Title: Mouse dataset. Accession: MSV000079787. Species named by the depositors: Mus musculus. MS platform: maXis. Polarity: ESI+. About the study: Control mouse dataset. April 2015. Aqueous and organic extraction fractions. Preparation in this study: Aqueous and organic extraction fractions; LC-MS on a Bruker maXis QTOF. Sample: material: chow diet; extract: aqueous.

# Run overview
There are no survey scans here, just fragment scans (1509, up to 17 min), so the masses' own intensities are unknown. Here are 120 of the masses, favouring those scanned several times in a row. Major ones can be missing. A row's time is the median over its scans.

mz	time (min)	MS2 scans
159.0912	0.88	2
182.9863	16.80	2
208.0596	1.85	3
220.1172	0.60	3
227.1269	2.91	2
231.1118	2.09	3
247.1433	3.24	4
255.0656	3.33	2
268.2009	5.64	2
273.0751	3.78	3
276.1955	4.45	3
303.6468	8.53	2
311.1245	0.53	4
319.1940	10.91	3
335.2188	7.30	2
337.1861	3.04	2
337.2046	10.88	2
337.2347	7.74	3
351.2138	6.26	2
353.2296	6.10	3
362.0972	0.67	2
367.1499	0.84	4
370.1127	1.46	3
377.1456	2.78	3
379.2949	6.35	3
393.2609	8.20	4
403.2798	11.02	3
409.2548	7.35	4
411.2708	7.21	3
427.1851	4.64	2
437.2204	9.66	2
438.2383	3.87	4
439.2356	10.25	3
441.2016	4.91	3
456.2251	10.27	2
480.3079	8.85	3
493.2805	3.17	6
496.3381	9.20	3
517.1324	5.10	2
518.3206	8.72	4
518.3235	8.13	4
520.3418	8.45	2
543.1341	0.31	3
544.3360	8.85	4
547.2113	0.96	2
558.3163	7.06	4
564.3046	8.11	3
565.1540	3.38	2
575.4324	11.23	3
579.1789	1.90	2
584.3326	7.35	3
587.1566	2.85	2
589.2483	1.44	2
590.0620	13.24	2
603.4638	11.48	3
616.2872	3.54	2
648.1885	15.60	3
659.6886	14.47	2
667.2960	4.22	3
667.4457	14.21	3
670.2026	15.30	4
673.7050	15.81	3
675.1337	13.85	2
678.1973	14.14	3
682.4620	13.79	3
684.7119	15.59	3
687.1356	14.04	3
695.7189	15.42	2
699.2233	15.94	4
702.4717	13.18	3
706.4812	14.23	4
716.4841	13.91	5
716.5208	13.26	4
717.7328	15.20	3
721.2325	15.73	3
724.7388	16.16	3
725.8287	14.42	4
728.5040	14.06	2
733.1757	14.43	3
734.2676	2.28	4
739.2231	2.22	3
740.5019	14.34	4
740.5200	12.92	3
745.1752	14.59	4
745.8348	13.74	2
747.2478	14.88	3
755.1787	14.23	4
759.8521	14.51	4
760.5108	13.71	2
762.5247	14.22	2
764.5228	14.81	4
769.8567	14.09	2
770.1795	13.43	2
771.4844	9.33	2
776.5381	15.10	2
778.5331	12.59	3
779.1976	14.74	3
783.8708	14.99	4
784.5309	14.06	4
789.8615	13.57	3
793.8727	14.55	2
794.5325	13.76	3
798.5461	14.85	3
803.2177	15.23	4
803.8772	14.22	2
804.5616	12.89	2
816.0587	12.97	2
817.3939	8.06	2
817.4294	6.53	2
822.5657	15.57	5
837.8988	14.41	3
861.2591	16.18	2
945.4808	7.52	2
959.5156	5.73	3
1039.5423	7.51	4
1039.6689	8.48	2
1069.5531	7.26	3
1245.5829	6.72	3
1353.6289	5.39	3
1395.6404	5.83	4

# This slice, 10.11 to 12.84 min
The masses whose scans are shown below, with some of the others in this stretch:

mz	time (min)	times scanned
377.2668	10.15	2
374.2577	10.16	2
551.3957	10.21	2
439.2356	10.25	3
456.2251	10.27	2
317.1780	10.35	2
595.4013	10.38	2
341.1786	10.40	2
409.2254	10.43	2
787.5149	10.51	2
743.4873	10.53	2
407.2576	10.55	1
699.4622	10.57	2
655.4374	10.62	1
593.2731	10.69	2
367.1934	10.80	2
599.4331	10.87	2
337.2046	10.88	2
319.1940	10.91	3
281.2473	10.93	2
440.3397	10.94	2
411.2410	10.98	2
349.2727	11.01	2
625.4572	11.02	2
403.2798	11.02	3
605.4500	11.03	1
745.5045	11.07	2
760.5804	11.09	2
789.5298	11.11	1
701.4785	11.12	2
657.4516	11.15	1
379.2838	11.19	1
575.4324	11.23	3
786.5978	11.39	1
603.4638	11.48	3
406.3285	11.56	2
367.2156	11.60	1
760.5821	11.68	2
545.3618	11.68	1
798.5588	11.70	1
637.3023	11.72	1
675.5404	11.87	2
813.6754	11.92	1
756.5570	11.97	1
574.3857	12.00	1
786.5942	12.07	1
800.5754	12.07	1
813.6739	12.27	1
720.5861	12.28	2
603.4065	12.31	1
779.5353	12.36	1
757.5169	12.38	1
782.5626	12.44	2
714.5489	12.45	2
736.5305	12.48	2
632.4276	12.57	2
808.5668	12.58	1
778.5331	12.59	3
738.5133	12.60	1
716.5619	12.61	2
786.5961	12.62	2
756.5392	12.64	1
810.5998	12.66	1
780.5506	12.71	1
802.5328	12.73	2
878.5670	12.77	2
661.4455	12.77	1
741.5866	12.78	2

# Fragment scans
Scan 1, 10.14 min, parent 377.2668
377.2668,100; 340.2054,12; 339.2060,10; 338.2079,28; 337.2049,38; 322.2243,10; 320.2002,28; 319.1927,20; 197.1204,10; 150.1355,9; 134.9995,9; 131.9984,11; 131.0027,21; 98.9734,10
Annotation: Tentative composition C23H37O4+. This scan alone may not settle the call.

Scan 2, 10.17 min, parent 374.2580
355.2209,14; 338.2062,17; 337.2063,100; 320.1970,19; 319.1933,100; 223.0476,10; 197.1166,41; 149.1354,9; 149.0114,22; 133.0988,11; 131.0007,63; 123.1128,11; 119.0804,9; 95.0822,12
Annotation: Small ions: 119.0804 C4H11N2O2+. Formula: undetermined. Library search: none.

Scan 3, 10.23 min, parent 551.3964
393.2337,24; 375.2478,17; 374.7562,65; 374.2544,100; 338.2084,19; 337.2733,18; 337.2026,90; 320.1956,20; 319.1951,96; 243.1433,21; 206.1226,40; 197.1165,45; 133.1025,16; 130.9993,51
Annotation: Formula: undetermined. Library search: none.

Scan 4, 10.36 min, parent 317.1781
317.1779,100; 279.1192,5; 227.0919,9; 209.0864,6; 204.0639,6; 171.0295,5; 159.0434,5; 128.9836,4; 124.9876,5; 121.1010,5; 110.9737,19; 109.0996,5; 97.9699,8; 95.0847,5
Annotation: Small ions: 121.1010 C9H13+, 95.0847 C7H11+. Formula: undetermined. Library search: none.

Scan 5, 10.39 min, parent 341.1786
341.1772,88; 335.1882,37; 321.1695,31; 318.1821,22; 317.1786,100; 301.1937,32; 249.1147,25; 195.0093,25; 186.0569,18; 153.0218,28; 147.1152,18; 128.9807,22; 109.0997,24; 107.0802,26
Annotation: Small ions: 107.0802 C3H11N2O2+. Formula: undetermined. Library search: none.

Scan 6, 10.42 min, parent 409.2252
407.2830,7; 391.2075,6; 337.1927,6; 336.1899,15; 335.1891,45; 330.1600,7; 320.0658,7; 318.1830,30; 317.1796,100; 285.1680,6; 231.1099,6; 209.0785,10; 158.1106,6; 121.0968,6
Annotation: Formula: undetermined. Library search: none.

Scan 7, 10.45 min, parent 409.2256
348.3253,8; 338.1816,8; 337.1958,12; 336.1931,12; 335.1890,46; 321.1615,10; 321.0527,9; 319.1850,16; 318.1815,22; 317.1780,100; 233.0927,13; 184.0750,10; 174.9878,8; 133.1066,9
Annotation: Formula: undetermined. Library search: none.

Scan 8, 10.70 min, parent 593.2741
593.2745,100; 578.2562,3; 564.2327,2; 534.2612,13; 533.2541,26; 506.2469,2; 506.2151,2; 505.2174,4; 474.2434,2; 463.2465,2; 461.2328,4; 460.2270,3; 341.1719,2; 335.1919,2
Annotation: Tentative composition C35H37N4O5+. This scan alone may not settle the call. Estimated probability 0.74.
Assigned peaks: 593.2745: C35H37N4O5+ precursor; 533.2541: C33H33N4O3+; 474.2434: C33H32NO2+; 461.2328: C30H29N4O+; 460.2270: C32H30NO2+

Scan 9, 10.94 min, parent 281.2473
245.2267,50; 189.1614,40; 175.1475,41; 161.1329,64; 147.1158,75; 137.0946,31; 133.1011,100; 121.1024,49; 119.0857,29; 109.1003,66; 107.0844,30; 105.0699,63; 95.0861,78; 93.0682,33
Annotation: Composition C18H33O2+; not identified further. This scan alone may not settle the call. Estimated probability 0.98.
Assigned peaks: 245.2267: C18H29+; 147.1158: C11H15+; 137.0946: C9H13O+; 133.1011: C10H13+; 119.0857: C9H11+; 109.1003: C8H13+; 107.0844: C8H11+; 105.0699: C8H9+; 95.0861: C7H11+

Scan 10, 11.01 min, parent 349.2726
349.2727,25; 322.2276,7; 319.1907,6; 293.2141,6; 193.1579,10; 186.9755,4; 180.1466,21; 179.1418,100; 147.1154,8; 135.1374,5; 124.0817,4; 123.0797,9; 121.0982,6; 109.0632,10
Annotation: Composition C22H37O3+; not identified further. Estimated probability 0.91.
Assigned peaks: 349.2727: C22H37O3+ precursor; 193.1579: C13H21O+; 179.1418: C12H19O+; 147.1154: C11H15+; 123.0797: C8H11O+

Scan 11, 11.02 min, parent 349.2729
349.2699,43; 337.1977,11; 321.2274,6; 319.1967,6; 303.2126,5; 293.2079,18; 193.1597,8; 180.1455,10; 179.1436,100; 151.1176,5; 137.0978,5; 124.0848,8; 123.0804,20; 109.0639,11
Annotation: Composition C22H37O3+; not identified further. Estimated probability 0.90.
Possible structures for C22H36O3 [M+H]+ (probability): 12,15-Epoxy-13,14-dimethyleicosa-10,12,14-trienoic acid, CCCCCc1oc(C=CCCCCCCCCC(=O)O)c(C)c1C, p=0.17; CCCC=Cc1oc(CCCCCCCCCCC(=O)O)c(C)c1C, p=0.06; not listed, p=0.77
Assigned peaks: 349.2699: C22H37O3+ precursor; 179.1436: C12H19O+; 123.0804: C8H11O+; 109.0639: C7H9O+

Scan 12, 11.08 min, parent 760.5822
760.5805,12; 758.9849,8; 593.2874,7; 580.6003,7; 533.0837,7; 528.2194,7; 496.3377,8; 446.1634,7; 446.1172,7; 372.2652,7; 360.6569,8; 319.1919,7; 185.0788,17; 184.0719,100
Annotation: [M+H]+ of PC 34:1, C42H82NO8P (rule-based lipid annotation).
Assigned peaks: 760.5805: C42H83NO8P+ precursor; 580.6003: C38H78NO2+; 496.3377: C24H51NO7P+; 184.0719: C5H15NO4P+

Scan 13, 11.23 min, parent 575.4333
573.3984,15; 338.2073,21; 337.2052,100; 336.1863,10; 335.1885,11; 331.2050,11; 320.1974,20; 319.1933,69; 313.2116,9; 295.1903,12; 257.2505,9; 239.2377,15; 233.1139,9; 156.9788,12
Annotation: Tentative composition C35H59O6+. This scan alone may not settle the call.

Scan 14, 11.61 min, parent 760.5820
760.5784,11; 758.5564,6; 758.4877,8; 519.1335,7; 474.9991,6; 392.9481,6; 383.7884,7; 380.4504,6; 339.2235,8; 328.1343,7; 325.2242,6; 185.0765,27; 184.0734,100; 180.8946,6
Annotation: Probably PC 34:1, C42H82NO8P, as [M+H]+. Estimated probability 0.74.
Assigned peaks: 760.5784: C42H83NO8P+ precursor; 184.0734: C5H15NO4P+

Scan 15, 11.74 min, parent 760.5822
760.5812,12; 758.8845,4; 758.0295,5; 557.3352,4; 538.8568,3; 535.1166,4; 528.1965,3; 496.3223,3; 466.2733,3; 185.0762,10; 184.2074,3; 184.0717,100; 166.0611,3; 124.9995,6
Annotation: [M+H]+ of PC 34:1, C42H82NO8P (rule-based lipid annotation). Only the total of carbons and double bonds is known.
Assigned peaks: 760.5812: C42H83NO8P+ precursor; 184.0717: C5H15NO4P+; 124.9995: C2H6O4P+

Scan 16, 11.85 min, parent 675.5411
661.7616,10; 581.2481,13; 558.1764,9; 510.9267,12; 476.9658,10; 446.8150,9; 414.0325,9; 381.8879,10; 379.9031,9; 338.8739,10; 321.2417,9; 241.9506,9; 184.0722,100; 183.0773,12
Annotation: [M+H]+ of SM 32:1;O2, C37H75N2O6P (rule-based lipid annotation). Sum composition; the individual chains are not resolved.
Assigned peaks: 321.2417: C20H33O3+; 184.0722: C5H15NO4P+; 183.0773: C6H16O4P+

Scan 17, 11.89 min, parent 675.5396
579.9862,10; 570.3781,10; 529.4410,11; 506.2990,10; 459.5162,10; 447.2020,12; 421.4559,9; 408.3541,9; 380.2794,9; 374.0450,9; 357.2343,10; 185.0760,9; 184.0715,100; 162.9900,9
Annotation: Lipid: SM 32:1;O2 (C37H75N2O6P, [M+H]+). Only the total of carbons and double bonds is known.
Assigned peaks: 184.0715: C5H15NO4P+; 162.9900: C3H4N2O4P+

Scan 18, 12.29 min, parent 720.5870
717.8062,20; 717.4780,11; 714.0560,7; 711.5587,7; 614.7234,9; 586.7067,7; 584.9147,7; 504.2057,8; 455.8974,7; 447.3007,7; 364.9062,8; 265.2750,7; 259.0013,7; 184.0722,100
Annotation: Lipid: PC O-32:0 (C40H82NO7P, [M+H]+). Only the total of carbons and double bonds is known.
Assigned peaks: 184.0722: C5H15NO4P+

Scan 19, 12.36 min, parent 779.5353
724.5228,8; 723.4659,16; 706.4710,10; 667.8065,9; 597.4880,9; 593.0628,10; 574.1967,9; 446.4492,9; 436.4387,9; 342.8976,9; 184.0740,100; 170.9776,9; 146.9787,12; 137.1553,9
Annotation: Tentative composition C44H77NO8P+. What was isolated is the M+1 isotope of that ion. Estimated probability 0.56.

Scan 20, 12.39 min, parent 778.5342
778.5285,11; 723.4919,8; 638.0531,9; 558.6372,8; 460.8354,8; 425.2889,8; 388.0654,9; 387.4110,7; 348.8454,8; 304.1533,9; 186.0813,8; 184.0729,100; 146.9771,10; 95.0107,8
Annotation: Likely formula C44H76NO8P ([M+H]+, ion C44H77NO8P+). Estimated probability 0.74. Likely class: Glycerophospholipids.
Assigned peaks: 778.5285: C44H77NO8P+ precursor; 723.4919: C41H72O8P+; 304.1533: C17H22NO4+; 184.0729: C5H15NO4P+

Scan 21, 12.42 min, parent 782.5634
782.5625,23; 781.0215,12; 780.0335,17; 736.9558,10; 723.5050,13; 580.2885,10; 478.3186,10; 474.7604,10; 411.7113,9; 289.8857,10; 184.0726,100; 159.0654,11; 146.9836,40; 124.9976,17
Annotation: Tentative composition C42H82NNaO8P+. Estimated probability 0.66. Likely class: Glycerophospholipids.
Assigned peaks: 782.5625: C42H82NNaO8P+ precursor; 159.0654: C7H11O4+; 146.9836: C4H4O4P+

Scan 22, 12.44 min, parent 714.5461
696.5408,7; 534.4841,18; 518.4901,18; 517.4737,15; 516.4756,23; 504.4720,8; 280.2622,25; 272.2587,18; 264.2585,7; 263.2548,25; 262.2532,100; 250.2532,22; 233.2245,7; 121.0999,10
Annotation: Tentatively the lipid HexCer 34:2;O3 (C40H75NO9, [M+H]+). Estimated probability 0.51.
Assigned peaks: 696.5408: C40H74NO8+; 534.4841: C34H64NO3+; 518.4901: C34H64NO2+; 517.4737: C38H61+; 516.4756: C34H62NO2+; 280.2622: C18H34NO+; 272.2587: C16H34NO2+; 262.2532: C18H32N+; 250.2532: C17H32N+; 233.2245: C17H29+; 121.0999: C9H13+

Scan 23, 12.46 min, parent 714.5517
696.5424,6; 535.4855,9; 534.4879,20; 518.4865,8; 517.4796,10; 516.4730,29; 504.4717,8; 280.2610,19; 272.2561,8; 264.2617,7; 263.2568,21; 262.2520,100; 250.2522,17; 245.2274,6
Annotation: Tentatively the lipid HexCer 34:2;O3 (C40H75NO9, [M+H]+). Estimated probability 0.52.
Assigned peaks: 696.5424: C40H74NO8+; 535.4855: C38H63O+; 534.4879: C34H64NO3+; 517.4796: C31H65O5+; 280.2610: C18H34NO+; 272.2561: C16H34NO2+; 262.2520: C18H32N+; 250.2522: C17H32N+

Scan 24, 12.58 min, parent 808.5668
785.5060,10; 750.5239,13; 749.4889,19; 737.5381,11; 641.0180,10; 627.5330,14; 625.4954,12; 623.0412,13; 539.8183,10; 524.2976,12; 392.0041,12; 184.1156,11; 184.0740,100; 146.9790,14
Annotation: Tentative composition C42H83NO11P+. Estimated probability 0.58.
Possible structures for C42H82NO11P [M+H]+ (probability): CCCCCCCCCCCCCCCC(=O)OCC(COP(=O)([O-])OCC[N+](C)(C)C)OC(=O)CCCCCCCC1OOC(CCCCCCCC)O1, p=0.43; not listed, p=0.57
Assigned peaks: 750.5239: C39H77NO10P+; 749.4889: C39H74O11P+; 627.5330: C41H71O4+; 625.4954: C37H70O5P+; 524.2976: C24H47NO9P+; 146.9790: C3HNO6+•

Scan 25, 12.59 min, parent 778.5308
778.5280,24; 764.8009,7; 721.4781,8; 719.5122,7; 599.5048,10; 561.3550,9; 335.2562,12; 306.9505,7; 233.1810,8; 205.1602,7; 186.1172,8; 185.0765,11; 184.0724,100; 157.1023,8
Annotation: Tentative composition C42H78NNaO8P+. This ion alone may not settle the call. Estimated probability 0.73.
Assigned peaks: 778.5280: C42H78NNaO8P+ precursor; 599.5048: C39H67O4+; 561.3550: C29H54O8P+

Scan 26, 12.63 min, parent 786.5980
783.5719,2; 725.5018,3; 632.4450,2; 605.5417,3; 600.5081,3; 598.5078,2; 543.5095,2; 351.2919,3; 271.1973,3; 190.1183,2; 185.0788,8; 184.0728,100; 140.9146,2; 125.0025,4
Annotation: Level 3: PC 36:2 | C44H84NO8P | [M+H]+. Sum composition; the individual chains are not resolved.
Assigned peaks: 184.0728: C5H15NO4P+

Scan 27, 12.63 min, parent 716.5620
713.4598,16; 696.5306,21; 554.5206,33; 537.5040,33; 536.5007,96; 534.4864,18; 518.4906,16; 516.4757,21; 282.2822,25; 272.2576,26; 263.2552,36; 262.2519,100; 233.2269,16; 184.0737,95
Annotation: [M+H]+ of PC O-32:2, C40H78NO7P (rule-based lipid annotation). Only the total of carbons and double bonds is known.
Assigned peaks: 536.5007: C34H66NO3+; 534.4864: C34H64NO3+; 518.4906: C34H64NO2+; 516.4757: C34H62NO2+; 272.2576: C16H34NO2+; 262.2519: C18H32N+; 233.2269: C17H29+; 184.0737: C5H15NO4P+

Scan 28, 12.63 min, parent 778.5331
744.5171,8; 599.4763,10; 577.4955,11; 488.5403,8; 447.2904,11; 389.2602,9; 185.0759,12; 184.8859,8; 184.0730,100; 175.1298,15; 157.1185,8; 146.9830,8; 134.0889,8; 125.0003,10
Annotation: Likely formula C44H76NO8P ([M+H]+, ion C44H77NO8P+). Estimated probability 0.74.
Assigned peaks: 447.2904: C26H42NO3P+•; 184.0730: C5H15NO4P+; 146.9830: C4H4O4P+; 125.0003: C2H6O4P+

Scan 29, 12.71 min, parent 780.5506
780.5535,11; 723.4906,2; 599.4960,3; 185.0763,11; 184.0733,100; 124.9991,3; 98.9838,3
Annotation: phosphatidylcholine; PC 36:5; C44H78NO8P; [M+H]+. Sum composition; the individual chains are not resolved.
Assigned peaks: 780.5535: C44H79NO8P+ precursor; 184.0733: C5H15NO4P+

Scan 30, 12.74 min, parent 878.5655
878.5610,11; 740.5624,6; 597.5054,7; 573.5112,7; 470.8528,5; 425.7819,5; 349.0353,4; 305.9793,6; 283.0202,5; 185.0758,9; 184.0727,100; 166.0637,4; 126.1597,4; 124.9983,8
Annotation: Level 3: PC 44:12 | C52H80NO8P | [M+H]+.
Assigned peaks: 878.5610: C52H81NO8P+ precursor; 184.0727: C5H15NO4P+; 166.0637: C12H8N+

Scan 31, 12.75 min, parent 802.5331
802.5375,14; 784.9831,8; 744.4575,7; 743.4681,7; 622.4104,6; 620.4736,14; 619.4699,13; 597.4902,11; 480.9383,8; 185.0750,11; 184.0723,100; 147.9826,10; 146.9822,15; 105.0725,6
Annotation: Appears at about the same time as scan 29, and the two masses fit one molecule, C44H78NO8P, as [M+H]+ there and [M+Na]+ here. So this ion is probably C44H78NNaO8P+.
Assigned peaks: 802.5375: C44H78NNaO8P+ precursor; 744.4575: C40H68NNaO8P+; 620.4736: C35H68NNaO4P+; 146.9822: C2H5NaO4P+

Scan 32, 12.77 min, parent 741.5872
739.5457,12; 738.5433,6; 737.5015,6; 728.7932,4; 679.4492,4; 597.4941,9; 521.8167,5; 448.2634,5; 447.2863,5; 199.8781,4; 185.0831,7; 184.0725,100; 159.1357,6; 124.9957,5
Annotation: Likely formula C42H81N2O6P ([M+H]+, ion C42H82N2O6P+). Estimated probability 0.74.
Assigned peaks: 597.4941: C31H70N2O6P+; 447.2863: C23H44O6P+; 184.0725: C5H15NO4P+

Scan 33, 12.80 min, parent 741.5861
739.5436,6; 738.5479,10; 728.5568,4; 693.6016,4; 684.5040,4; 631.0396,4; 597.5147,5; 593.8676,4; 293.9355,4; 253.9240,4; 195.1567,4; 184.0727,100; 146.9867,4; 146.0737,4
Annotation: Tentatively the lipid SM 37:3;O2 (C42H81N2O6P, [M+H]+). Estimated probability 0.57.
Assigned peaks: 184.0727: C5H15NO4P+

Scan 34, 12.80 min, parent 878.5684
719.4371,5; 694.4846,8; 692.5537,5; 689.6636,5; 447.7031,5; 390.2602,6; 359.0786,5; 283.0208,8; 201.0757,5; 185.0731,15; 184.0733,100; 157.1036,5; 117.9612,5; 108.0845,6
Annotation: Level 3: PC 44:12 | C52H80NO8P | [M+H]+.
Assigned peaks: 201.0757: C9H13O5+; 184.0733: C5H15NO4P+

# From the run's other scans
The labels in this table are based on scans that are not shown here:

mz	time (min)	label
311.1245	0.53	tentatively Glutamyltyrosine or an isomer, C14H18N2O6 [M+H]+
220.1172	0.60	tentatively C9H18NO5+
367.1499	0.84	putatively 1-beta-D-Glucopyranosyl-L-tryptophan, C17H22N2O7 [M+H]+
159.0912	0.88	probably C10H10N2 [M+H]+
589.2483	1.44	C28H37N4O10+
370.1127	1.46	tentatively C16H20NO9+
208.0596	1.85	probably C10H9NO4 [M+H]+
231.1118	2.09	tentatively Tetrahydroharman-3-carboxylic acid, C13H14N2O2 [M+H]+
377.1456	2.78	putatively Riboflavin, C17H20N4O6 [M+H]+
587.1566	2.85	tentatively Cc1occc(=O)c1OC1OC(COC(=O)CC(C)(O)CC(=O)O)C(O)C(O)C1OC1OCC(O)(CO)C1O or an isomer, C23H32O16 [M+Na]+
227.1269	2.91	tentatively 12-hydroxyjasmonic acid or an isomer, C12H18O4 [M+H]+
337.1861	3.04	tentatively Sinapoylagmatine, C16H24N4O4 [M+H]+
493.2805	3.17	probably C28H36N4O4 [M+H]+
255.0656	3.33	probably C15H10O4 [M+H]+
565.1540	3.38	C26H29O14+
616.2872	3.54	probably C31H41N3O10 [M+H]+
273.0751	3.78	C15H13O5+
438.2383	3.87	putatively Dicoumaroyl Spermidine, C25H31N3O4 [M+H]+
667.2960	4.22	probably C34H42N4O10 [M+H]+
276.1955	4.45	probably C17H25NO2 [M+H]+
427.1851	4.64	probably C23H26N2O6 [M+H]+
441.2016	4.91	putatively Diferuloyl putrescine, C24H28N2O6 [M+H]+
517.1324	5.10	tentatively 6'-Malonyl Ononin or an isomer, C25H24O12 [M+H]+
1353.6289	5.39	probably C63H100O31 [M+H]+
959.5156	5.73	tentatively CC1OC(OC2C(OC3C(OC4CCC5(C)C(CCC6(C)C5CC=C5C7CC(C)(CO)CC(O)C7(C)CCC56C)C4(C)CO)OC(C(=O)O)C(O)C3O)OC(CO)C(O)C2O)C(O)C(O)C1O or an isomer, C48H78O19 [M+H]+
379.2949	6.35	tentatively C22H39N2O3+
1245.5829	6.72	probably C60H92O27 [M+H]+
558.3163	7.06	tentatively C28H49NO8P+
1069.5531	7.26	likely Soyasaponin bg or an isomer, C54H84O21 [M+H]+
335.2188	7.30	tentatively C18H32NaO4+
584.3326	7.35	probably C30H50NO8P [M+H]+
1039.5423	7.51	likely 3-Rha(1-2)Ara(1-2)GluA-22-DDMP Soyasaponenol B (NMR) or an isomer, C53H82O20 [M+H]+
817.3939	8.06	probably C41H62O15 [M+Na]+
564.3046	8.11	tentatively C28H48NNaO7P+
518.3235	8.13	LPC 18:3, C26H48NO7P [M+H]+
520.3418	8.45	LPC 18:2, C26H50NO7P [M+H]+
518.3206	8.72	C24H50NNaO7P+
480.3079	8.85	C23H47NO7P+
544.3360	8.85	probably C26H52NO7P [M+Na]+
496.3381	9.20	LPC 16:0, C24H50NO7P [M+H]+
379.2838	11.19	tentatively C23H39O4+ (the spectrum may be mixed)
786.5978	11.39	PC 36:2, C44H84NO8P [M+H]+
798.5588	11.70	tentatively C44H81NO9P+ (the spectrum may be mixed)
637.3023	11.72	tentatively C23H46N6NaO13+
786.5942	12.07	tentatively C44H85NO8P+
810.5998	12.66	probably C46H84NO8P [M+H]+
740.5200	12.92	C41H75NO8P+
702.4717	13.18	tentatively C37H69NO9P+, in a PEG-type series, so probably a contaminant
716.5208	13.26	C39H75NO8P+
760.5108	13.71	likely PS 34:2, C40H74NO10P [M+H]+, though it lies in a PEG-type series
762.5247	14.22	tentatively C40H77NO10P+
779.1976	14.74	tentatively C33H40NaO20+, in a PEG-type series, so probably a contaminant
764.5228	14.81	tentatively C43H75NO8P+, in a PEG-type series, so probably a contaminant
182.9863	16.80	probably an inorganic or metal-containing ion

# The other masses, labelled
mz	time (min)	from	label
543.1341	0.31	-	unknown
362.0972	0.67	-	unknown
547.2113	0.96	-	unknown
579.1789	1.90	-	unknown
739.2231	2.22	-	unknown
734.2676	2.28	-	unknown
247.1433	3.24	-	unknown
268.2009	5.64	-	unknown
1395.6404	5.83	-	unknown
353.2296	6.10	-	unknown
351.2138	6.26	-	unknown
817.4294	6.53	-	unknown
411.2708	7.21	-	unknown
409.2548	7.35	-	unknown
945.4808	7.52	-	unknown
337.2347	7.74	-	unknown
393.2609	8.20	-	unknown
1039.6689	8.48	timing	probably [2M+H]+ of the molecule that gives 520.3418 (LPC 18:2)
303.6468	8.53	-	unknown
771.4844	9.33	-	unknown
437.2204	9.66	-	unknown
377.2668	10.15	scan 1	tentatively C23H37O4+
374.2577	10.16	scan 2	unknown
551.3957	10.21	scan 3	unknown
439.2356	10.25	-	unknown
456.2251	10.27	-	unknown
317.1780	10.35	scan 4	unknown
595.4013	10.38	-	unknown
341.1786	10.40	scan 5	unknown
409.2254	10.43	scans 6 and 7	unknown
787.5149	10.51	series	probably an ethoxylated polymer, in a series 44.026 Da apart in neutral mass
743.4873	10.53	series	probably an ethoxylated polymer, in a series 44.026 Da apart in neutral mass
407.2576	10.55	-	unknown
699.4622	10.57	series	probably an ethoxylated polymer, in a series 44.026 Da apart in neutral mass
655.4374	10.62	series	probably an ethoxylated polymer, in a series 44.026 Da apart in neutral mass
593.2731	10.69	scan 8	tentatively C35H37N4O5+
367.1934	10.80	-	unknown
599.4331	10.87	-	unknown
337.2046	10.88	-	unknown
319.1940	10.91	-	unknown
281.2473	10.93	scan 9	probably C18H33O2+
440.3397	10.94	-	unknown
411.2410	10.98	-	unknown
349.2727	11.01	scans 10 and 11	C22H37O3+
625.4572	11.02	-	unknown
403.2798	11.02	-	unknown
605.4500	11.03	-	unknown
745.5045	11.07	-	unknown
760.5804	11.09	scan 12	PC 34:1, C42H82NO8P [M+H]+
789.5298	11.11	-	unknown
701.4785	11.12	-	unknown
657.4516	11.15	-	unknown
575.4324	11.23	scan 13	tentatively C35H59O6+
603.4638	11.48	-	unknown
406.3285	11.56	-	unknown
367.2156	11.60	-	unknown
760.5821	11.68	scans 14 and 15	likely PC 34:1, C42H82NO8P [M+H]+
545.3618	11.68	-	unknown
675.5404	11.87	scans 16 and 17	SM 32:1;O2, C37H75N2O6P [M+H]+
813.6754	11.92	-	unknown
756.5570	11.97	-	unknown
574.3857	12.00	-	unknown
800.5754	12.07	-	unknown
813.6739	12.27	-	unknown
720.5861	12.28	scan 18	PC O-32:0, C40H82NO7P [M+H]+
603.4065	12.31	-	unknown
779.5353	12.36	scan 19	perhaps an isotope peak of C44H77NO8P+
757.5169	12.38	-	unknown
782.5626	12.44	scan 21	tentatively C42H82NNaO8P+
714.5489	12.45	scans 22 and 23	tentatively HexCer 34:2;O3, C40H75NO9 [M+H]+
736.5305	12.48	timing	probably [M+Na]+ of the molecule that gives 714.5489 (tentatively HexCer 34:2;O3)
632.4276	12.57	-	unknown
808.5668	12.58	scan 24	tentatively C42H83NO11P+
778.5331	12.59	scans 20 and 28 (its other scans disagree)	probably C44H76NO8P [M+H]+
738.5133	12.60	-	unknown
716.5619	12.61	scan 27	PC O-32:2, C40H78NO7P [M+H]+
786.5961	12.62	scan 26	PC 36:2, C44H84NO8P [M+H]+
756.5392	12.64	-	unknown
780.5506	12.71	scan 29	PC 36:5, C44H78NO8P [M+H]+
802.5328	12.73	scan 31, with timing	probably [M+Na]+ of the molecule that gives 780.5506 (PC 36:5)
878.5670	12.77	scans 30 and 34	PC 44:12, C52H80NO8P [M+H]+
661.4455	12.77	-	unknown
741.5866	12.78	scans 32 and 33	tentatively SM 37:3;O2, C42H81N2O6P [M+H]+
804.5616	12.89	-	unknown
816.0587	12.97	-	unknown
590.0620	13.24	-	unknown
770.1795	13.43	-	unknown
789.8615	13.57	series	probably an ethoxylated polymer, in a series 44.026 Da apart in neutral mass
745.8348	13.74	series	probably an ethoxylated polymer, in a series 44.026 Da apart in neutral mass
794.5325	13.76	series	probably an ethoxylated polymer, in a series 44.026 Da apart in neutral mass
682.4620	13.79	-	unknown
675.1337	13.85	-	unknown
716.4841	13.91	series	probably an ethoxylated polymer, in a series 44.026 Da apart in neutral mass
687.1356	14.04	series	probably an ethoxylated polymer, in a series 44.026 Da apart in neutral mass
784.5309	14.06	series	probably an ethoxylated polymer, in a series 44.026 Da apart in neutral mass
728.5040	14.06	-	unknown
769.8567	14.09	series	probably an ethoxylated polymer, in a series 44.026 Da apart in neutral mass
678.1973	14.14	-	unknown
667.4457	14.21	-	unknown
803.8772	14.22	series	probably an ethoxylated polymer, in a series 44.026 Da apart in neutral mass
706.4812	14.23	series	probably an ethoxylated polymer, in a series 44.026 Da apart in neutral mass
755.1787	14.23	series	probably an ethoxylated polymer, in a series 44.026 Da apart in neutral mass
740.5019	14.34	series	probably an ethoxylated polymer, in a series 44.026 Da apart in neutral mass
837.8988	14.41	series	probably an ethoxylated polymer, in a series 44.026 Da apart in neutral mass
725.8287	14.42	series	probably an ethoxylated polymer, in a series 44.026 Da apart in neutral mass
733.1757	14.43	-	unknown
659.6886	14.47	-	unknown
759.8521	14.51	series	probably an ethoxylated polymer, in a series 44.026 Da apart in neutral mass
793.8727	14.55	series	probably an ethoxylated polymer, in a series 44.026 Da apart in neutral mass
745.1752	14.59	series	probably an ethoxylated polymer, in a series 44.026 Da apart in neutral mass
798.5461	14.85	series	probably an ethoxylated polymer, in a series 44.026 Da apart in neutral mass
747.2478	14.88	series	probably an ethoxylated polymer, in a series 44.026 Da apart in neutral mass
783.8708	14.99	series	probably an ethoxylated polymer, in a series 44.026 Da apart in neutral mass
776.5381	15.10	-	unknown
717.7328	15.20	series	probably an ethoxylated polymer, in a series 44.026 Da apart in neutral mass
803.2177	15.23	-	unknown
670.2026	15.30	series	probably an ethoxylated polymer, in a series 44.026 Da apart in neutral mass
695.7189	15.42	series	probably an ethoxylated polymer, in a series 44.026 Da apart in neutral mass
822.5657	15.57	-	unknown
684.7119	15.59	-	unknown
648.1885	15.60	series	probably an ethoxylated polymer, in a series 44.026 Da apart in neutral mass
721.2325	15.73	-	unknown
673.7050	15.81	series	probably an ethoxylated polymer, in a series 44.026 Da apart in neutral mass
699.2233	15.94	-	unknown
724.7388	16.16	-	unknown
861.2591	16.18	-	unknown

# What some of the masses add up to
- At 8.45 min, 2 masses probably come from one molecule, LPC 18:2 (C26H50NO7P): 520.3418 [M+H]+ and 1039.6689 [2M+H]+.
- At 12.45 min, 2 masses probably come from one molecule, tentatively HexCer 34:2;O3 (C40H75NO9): 714.5489 [M+H]+ and 736.5305 [M+Na]+.
- At 12.71 min, 2 masses probably come from one molecule, PC 36:5 (C44H78NO8P): 780.5506 [M+H]+ and 802.5328 [M+Na]+.